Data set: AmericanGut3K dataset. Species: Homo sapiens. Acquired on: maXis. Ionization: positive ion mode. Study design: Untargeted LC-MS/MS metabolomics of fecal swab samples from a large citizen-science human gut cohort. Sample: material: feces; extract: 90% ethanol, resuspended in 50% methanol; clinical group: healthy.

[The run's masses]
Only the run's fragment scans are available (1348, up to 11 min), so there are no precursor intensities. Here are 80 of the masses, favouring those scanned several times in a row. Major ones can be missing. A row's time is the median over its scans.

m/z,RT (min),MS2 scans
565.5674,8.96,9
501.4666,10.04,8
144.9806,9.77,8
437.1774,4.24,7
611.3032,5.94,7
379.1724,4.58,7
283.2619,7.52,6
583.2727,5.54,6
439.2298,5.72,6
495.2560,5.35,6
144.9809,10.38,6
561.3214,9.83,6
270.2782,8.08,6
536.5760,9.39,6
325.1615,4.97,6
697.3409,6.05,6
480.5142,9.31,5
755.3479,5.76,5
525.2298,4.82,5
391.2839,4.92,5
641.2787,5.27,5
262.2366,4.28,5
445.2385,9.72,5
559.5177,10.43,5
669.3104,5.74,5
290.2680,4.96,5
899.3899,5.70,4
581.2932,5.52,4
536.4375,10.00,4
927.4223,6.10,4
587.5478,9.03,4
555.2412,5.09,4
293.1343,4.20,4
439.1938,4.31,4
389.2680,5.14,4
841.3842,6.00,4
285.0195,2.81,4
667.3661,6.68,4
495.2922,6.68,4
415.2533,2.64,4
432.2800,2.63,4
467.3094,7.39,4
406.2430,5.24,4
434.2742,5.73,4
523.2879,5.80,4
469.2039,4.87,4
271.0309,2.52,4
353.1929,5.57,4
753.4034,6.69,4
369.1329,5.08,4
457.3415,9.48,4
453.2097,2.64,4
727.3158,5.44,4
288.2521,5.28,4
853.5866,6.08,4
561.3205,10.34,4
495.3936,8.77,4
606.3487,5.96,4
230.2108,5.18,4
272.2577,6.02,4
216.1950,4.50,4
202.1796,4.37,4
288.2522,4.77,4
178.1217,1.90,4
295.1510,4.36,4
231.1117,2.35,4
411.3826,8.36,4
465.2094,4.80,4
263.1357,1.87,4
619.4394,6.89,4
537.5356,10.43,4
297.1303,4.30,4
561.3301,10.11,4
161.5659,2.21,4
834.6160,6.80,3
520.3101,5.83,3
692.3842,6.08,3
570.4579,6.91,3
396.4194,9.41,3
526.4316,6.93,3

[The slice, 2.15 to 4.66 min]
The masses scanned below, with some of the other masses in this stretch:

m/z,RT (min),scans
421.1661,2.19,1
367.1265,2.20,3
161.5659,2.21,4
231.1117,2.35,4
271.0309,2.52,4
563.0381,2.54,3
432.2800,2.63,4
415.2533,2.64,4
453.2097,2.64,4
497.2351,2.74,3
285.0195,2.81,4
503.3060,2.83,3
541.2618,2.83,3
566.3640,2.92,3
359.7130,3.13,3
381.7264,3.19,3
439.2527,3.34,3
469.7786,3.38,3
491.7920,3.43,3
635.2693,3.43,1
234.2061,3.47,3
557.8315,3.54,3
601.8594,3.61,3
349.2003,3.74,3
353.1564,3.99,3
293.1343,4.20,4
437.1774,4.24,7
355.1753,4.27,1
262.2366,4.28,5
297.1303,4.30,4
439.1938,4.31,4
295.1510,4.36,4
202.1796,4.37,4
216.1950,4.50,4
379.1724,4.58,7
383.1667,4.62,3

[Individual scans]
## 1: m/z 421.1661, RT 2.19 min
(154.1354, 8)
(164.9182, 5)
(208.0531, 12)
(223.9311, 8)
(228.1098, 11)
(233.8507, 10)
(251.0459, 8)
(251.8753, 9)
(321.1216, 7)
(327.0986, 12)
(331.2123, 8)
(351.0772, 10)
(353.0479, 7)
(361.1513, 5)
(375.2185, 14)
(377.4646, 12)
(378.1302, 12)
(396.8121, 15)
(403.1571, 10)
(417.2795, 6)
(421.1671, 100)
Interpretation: Best ion formula, uncertain: C26H21N4O2+. Another ion of the same compound would help confirm this.

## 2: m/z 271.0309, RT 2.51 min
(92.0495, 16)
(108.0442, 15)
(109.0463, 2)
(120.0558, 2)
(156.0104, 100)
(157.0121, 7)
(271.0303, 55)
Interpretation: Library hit: sulfamethizole; C9H10N4O2S2; [M+H]+; Cc1nnc(NS(=O)(=O)c2ccc(N)cc2)s1. Stereochemistry is not determined.
Peak assignments:
271.0303: C9H11N4O2S2+ precursor
156.0104: C6H6NO2S+ (piece *S(=O)(=O)c1ccc(N)cc1)
108.0442: C6H6NO+
92.0495: C6H6N+ (piece *c1ccc(N)cc1)

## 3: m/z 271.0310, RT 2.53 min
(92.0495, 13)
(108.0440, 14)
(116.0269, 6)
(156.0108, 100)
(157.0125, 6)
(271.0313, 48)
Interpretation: [M+H]+ of sulfamethizole (C9H10N4O2S2); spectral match. Cc1nnc(NS(=O)(=O)c2ccc(N)cc2)s1.
Peak assignments:
271.0313: C9H11N4O2S2+ precursor
156.0108: C6H6NO2S+ (piece *S(=O)(=O)c1ccc(N)cc1)
116.0269: C3H6N3S+
108.0440: C6H6NO+
92.0495: C6H6N+ (piece *c1ccc(N)cc1)

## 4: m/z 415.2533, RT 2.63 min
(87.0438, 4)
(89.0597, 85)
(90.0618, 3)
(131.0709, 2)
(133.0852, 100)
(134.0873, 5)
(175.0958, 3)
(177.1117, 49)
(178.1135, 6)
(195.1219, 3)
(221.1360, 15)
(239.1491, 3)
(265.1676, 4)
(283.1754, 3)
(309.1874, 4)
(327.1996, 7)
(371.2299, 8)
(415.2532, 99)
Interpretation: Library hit: Nonaethylene glycol; C18H38O10; [M+H]+; OCCOCCOCCOCCOCCOCCOCCOCCOCCO.
Peak assignments:
415.2532: C18H39O10+ precursor
327.1996: C14H31O8+ (piece *OCCOCCOCCOCCOCCOCCOCCO)
283.1754: C12H27O7+ (piece *OCCOCCOCCOCCOCCOCCO)
239.1491: C10H23O6+ (piece *OCCOCCOCCOCCOCCO)
195.1219: C8H19O5+ (piece *OCCOCCOCCOCCO)
177.1117: C8H17O4+ (piece *CCOCCOCCOCCO)
175.0958: C8H15O4+
133.0852: C6H13O3+ (piece *CCOCCOCCO)
131.0709: C6H11O3+
89.0597: C4H9O2+ (piece *CCOCCO)
87.0438: C4H7O2+

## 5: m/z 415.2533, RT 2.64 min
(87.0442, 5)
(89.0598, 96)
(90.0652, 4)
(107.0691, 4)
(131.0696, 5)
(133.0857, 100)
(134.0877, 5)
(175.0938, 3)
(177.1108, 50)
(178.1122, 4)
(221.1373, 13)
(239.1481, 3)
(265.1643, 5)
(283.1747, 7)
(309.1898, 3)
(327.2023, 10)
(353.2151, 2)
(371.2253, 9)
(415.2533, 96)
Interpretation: Neutral formula C18H38O10 ([M+H]+); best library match Nonaethylene glycol, SMILES OCCOCCOCCOCCOCCOCCOCCOCCOCCO.
Peak assignments:
415.2533: C18H39O10+ precursor
371.2253: C16H35O9+ (loss of C2H4O)
353.2151: C16H33O8+ (piece *CCOCCOCCOCCOCCOCCOCCOCCO)
327.2023: C14H31O8+ (piece *OCCOCCOCCOCCOCCOCCOCCO)
309.1898: C14H29O7+ (piece *CCOCCOCCOCCOCCOCCOCCO)
283.1747: C12H27O7+ (piece *OCCOCCOCCOCCOCCOCCO)
265.1643: C12H25O6+ (piece *CCOCCOCCOCCOCCOCCO)
239.1481: C10H23O6+ (piece *OCCOCCOCCOCCOCCO)
221.1373: C10H21O5+ (piece *CCOCCOCCOCCOCCO)
177.1108: C8H17O4+ (piece *CCOCCOCCOCCO)
133.0857: C6H13O3+ (piece *CCOCCOCCO)
131.0696: C6H11O3+
107.0691: C4H11O3+ (piece *OCCOCCO)
89.0598: C4H9O2+ (piece *CCOCCO)
87.0442: C4H7O2+

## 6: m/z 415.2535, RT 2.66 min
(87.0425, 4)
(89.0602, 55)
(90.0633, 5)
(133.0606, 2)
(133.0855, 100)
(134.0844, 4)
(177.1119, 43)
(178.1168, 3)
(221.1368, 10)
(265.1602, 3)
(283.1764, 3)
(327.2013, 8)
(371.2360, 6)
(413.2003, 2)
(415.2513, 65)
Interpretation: Neutral formula C18H38O10 ([M+H]+); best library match Nonaethylene glycol, SMILES OCCOCCOCCOCCOCCOCCOCCOCCOCCO. Compound class: Organooxygen compounds.
Peak assignments:
415.2513: C18H39O10+ precursor
327.2013: C14H31O8+ (piece *OCCOCCOCCOCCOCCOCCOCCO)
221.1368: C10H21O5+ (piece *CCOCCOCCOCCOCCO)
177.1119: C8H17O4+ (piece *CCOCCOCCOCCO)
133.0855: C6H13O3+ (piece *CCOCCOCCO)
89.0602: C4H9O2+ (piece *CCOCCO)

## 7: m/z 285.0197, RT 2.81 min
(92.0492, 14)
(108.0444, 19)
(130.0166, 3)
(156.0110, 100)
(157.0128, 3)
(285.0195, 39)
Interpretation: Sulfachloropyridazine, Nc1ccc(S(=O)(=O)Nc2ccc(Cl)nn2)cc1; C10H9ClN4O2S, [M+H]+. No standard was run. Likely class: Benzene and substituted derivatives.
Peak assignments:
285.0195: C10H10ClN4O2S+ precursor
156.0110: C6H6NO2S+ (piece *S(=O)(=O)c1ccc(N)cc1)
108.0444: C6H6NO+
92.0492: C6H6N+ (piece *c1ccc(N)cc1)
Possible structures for C10H9ClN4O2S [M+H]+ (probability):
Sulfachloropyridazine, Nc1ccc(S(=O)(=O)Nc2ccc(Cl)nn2)cc1, p=0.90
Sulfaclozine, Nc1ccc(S(=O)(=O)Nc2cncc(Cl)n2)cc1, p=0.04
none of these, p=0.06

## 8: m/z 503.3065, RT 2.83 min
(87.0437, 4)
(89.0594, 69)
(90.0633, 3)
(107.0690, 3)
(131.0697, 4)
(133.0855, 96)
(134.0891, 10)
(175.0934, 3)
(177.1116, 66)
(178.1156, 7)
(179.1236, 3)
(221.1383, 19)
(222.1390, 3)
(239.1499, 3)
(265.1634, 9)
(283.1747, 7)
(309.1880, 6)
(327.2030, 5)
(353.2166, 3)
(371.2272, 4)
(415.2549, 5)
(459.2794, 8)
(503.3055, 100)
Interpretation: Putatively undecaethylene glycol (C22H46O12, [M+H]+): OCCOCCOCCOCCOCCOCCOCCOCCOCCOCCOCCO. Belongs to Organic oxygen compounds > Organooxygen compounds.
Peak assignments:
503.3055: C22H47O12+ precursor
283.1747: C12H27O7+ (piece *OCCOCCOCCOCCOCCOCCO)
265.1634: C12H25O6+ (piece *CCOCCOCCOCCOCCOCCO)
239.1499: C10H23O6+ (piece *OCCOCCOCCOCCOCCO)
221.1383: C10H21O5+ (piece *CCOCCOCCOCCOCCO)
177.1116: C8H17O4+ (piece *CCOCCOCCOCCO)
133.0855: C6H13O3+ (piece *CCOCCOCCO)
131.0697: C6H11O3+
107.0690: C4H11O3+ (piece *OCCOCCO)
89.0594: C4H9O2+ (piece *CCOCCO)
87.0437: C4H7O2+

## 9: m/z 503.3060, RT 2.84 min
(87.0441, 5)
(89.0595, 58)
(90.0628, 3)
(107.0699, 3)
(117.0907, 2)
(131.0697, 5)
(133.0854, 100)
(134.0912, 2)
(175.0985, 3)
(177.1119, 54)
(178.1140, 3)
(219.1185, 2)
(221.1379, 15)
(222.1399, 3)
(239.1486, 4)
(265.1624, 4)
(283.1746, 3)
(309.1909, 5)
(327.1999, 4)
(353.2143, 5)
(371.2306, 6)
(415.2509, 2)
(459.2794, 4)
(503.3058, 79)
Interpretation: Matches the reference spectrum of undecaethylene glycol. Formula C22H46O12, ion [M+H]+, structure OCCOCCOCCOCCOCCOCCOCCOCCOCCOCCOCCO.
Peak assignments:
503.3058: C22H47O12+ precursor
327.1999: C14H31O8+ (piece *OCCOCCOCCOCCOCCOCCOCCO)
283.1746: C12H27O7+ (piece *OCCOCCOCCOCCOCCOCCO)
265.1624: C12H25O6+ (piece *CCOCCOCCOCCOCCOCCO)
239.1486: C10H23O6+ (piece *OCCOCCOCCOCCOCCO)
221.1379: C10H21O5+ (piece *CCOCCOCCOCCOCCO)
177.1119: C8H17O4+ (piece *CCOCCOCCOCCO)
133.0854: C6H13O3+ (piece *CCOCCOCCO)
131.0697: C6H11O3+
117.0907: C6H13O2+
107.0699: C4H11O3+ (piece *OCCOCCO)
89.0595: C4H9O2+ (piece *CCOCCO)
87.0441: C4H7O2+

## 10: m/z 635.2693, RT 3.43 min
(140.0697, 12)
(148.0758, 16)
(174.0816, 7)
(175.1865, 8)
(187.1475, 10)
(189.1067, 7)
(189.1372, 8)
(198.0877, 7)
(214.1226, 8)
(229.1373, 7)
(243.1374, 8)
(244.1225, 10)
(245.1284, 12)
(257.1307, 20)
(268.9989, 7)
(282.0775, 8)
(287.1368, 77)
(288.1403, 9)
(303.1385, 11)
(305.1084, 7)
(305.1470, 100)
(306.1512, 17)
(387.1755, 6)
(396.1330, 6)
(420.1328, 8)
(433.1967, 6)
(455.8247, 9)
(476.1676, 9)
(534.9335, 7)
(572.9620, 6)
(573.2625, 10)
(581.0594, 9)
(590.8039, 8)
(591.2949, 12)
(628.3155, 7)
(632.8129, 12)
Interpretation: C33H39N4O9+; most likely C33H38N4O9 as [M+H]+. No structure assigned. This scan alone may not settle the call.
Peak assignments:
433.1967: C22H29N2O7+
396.1330: C24H18N3O3+
387.1755: C17H27N2O8+
287.1368: C16H19N2O3+
257.1307: C20H17+
245.1284: C14H17N2O2+
243.1374: C16H19O2+
214.1226: C14H16NO+
198.0877: C8H12N3O3+
189.1372: C12H17N2+
187.1475: C14H19+
148.0758: C9H10NO+
140.0697: C7H10NO2+

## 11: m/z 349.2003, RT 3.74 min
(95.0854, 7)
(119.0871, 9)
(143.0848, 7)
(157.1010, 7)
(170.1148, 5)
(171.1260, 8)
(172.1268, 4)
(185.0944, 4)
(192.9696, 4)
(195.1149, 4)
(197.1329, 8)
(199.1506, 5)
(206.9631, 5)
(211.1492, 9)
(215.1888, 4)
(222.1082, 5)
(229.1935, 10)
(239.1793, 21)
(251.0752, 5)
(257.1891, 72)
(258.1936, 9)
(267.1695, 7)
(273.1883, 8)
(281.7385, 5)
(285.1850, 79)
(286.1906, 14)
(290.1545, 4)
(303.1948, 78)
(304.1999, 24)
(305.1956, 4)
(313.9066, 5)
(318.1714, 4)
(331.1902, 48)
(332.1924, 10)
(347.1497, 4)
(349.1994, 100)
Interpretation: C20H29O5+; most likely C20H28O5 as [M+H]+. No structure assigned.
Peak assignments:
349.1994: C20H29O5+ precursor
331.1902: C20H27O4+ (loss of H2O)
303.1948: C19H27O3+ (loss of CH2O2)
285.1850: C19H25O2+ (loss of CH2O2 + H2O)
257.1891: C18H25O+ (loss of C2H4O4)
239.1793: C18H23+
229.1935: C17H25+
197.1329: C15H17+
157.1010: C12H13+
143.0848: C11H11+
95.0854: C7H11+
Possible structures for C20H28O5 [M+H]+ (probability):
Gibberellin A53, C=C1CC23CC1(O)CCC2C1(C)CCCC(C)(C(=O)O)C1C3C(=O)O, p=0.08
C=C1CC23CC1CCC2C1(CO)CCCC(C)(C(=O)O)C1C3C(=O)O, p=0.06
CC1(C(=O)O)CCCC2(C)C1C(C(=O)O)C13CC(CCC21)C1(CO1)C3, p=0.03
none of these, p=0.83

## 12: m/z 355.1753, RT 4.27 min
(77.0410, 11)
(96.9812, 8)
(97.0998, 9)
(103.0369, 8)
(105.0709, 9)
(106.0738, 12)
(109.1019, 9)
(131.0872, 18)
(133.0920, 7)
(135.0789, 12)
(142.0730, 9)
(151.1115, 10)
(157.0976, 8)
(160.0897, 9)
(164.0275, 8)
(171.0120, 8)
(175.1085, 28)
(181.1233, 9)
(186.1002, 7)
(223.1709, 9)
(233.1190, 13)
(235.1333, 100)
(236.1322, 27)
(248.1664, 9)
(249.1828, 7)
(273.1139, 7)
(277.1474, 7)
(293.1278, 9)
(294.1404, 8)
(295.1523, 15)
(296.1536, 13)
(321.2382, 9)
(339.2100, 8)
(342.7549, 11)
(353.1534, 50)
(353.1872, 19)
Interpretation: Best ion formula, uncertain: C18H27O7+.

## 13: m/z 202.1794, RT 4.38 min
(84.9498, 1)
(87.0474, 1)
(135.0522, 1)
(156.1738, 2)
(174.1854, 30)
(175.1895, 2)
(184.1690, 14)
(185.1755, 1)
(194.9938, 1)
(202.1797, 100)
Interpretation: C11H24NO2+; most likely C11H23NO2 as [M+H]+. No structure assigned.
Peak assignments:
202.1797: C11H24NO2+ precursor
184.1690: C11H22NO+ (loss of H2O)
174.1854: C10H24NO+ (loss of CO)
156.1738: C10H22N+ (loss of CH2O2)
Possible structures for C11H23NO2 [M+H]+ (probability):
CCCCCCCCN(C=O)CCO (in silico), p=0.18
none of these, p=0.82

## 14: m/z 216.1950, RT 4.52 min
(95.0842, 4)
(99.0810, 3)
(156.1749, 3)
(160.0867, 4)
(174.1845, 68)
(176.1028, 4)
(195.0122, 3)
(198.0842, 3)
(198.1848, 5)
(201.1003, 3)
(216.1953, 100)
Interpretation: C12H26NO2+; most likely C12H25NO2 as [M+H]+. No structure assigned.
Peak assignments:
216.1953: C12H26NO2+ precursor
198.1848: C12H24NO+ (loss of H2O)
174.1845: C10H24NO+ (loss of C2H2O)
156.1749: C10H22N+ (loss of C2H4O2)
99.0810: C6H11O+
Possible structures for C12H25NO2 [M+H]+ (probability):
CCCCCCCCN(CCO)C(C)=O (in silico), p=0.20
none of these, p=0.80

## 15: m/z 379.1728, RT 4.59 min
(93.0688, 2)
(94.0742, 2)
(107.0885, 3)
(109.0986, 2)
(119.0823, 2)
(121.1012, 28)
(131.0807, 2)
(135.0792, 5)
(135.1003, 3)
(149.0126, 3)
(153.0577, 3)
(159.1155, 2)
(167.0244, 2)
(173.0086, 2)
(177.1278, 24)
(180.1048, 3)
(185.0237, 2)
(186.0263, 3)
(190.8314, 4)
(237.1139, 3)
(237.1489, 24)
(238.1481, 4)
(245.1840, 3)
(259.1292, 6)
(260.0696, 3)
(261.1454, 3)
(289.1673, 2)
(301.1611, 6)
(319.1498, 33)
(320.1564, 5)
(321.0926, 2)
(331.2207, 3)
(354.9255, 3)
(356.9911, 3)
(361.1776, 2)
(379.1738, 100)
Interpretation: C18H28NaO7+; most likely C18H28O7 as [M+Na]+. No structure assigned.
Peak assignments:
379.1738: C18H28NaO7+ precursor
321.0926: C14H18NaO7+ (loss of C4H10)
319.1498: C16H24NaO5+ (loss of C2H4O2)
261.1454: C14H22NaO3+
259.1292: C14H20NaO3+
237.1489: C14H21O3+
177.1278: C12H17O+
173.0086: C6H5O6+
159.1155: C12H15+
135.1003: C6H15O3+
135.0792: C9H11O+
121.1012: C9H13+
93.0688: C7H9+

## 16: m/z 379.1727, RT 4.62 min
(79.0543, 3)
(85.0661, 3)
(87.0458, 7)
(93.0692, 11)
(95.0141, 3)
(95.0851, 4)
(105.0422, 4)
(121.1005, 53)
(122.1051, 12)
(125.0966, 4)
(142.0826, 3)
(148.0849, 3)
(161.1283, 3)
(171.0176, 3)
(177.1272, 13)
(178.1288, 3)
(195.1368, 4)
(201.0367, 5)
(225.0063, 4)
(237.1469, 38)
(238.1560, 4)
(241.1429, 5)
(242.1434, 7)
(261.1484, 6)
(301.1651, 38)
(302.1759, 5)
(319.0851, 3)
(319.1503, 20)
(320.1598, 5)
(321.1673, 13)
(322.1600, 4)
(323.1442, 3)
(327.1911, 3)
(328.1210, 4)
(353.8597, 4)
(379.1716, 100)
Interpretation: C18H28NaO7+; most likely C18H28O7 as [M+Na]+. No structure assigned. Likely class: Carboxylic acids and derivatives.
Peak assignments:
379.1716: C18H28NaO7+ precursor
323.1442: C15H24NaO6+ (loss of C3H4O)
319.1503: C16H24NaO5+ (loss of C2H4O2)
301.1651: C15H25O6+ (loss of C3H3NaO)
261.1484: C16H21O3+
241.1429: C13H21O4+
201.0367: C6H10NaO6+
195.1368: C12H19O2+
177.1272: C12H17O+
125.0966: C8H13O+
121.1005: C9H13+
95.0851: C7H11+
93.0692: C7H9+
79.0543: C6H7+

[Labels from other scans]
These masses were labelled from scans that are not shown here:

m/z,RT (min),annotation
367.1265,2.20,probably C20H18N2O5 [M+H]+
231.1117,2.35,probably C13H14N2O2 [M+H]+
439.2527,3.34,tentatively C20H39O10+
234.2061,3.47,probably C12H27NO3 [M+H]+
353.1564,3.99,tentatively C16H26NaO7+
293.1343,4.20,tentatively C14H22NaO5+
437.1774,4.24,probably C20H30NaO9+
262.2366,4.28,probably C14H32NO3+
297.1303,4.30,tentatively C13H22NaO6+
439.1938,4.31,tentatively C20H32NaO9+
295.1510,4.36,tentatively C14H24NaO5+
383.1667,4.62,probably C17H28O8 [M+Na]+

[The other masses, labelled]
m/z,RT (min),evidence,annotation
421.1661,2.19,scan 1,tentatively C26H21N4O2+
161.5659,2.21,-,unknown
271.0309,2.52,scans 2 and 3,"putatively sulfamethizole, C9H10N4O2S2 [M+H]+, often an added standard"
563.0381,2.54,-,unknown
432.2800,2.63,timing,"probably [M+NH4]+ of the molecule that gives 415.2533 (putatively Nonaethylene glycol), usually a lab contaminant"
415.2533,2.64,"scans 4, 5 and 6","putatively Nonaethylene glycol, C18H38O10 [M+H]+, usually a lab contaminant"
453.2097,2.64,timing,"probably [M+K]+ of the molecule that gives 415.2533 (putatively Nonaethylene glycol), usually a lab contaminant"
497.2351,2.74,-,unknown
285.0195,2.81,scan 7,"Sulfachloropyridazine, C10H9ClN4O2S [M+H]+, often an added standard"
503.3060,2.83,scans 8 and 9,"putatively undecaethylene glycol, C22H46O12 [M+H]+, usually a lab contaminant"
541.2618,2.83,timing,"probably [M+K]+ of the molecule that gives 503.3060 (putatively undecaethylene glycol), usually a lab contaminant"
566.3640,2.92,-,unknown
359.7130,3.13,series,"likely an ethoxylated polymer, one of a series with steps of C2H4O"
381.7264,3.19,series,"likely an ethoxylated polymer, one of a series with steps of C2H4O"
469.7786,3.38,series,"likely an ethoxylated polymer, one of a series with steps of C2H4O"
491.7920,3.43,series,"likely an ethoxylated polymer, one of a series with steps of C2H4O"
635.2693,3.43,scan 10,probably C33H38N4O9 [M+H]+
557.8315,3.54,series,"likely an ethoxylated polymer, one of a series with steps of C2H4O"
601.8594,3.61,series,"likely an ethoxylated polymer, one of a series with steps of C2H4O"
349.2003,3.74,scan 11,probably C20H28O5 [M+H]+
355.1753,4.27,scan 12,tentatively C18H27O7+
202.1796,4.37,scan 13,probably C11H23NO2 [M+H]+
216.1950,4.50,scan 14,probably C12H25NO2 [M+H]+
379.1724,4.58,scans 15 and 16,probably C18H28O7 [M+Na]+

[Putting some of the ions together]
- At 2.64 min, 3 masses probably come from one molecule, putatively Nonaethylene glycol (C18H38O10), usually a lab contaminant: 415.2533 [M+H]+, 432.2800 [M+NH4]+ and 453.2097 [M+K]+.
- At 2.83 min, 2 masses probably come from one molecule, putatively undecaethylene glycol (C22H46O12), usually a lab contaminant: 503.3060 [M+H]+ and 541.2618 [M+K]+.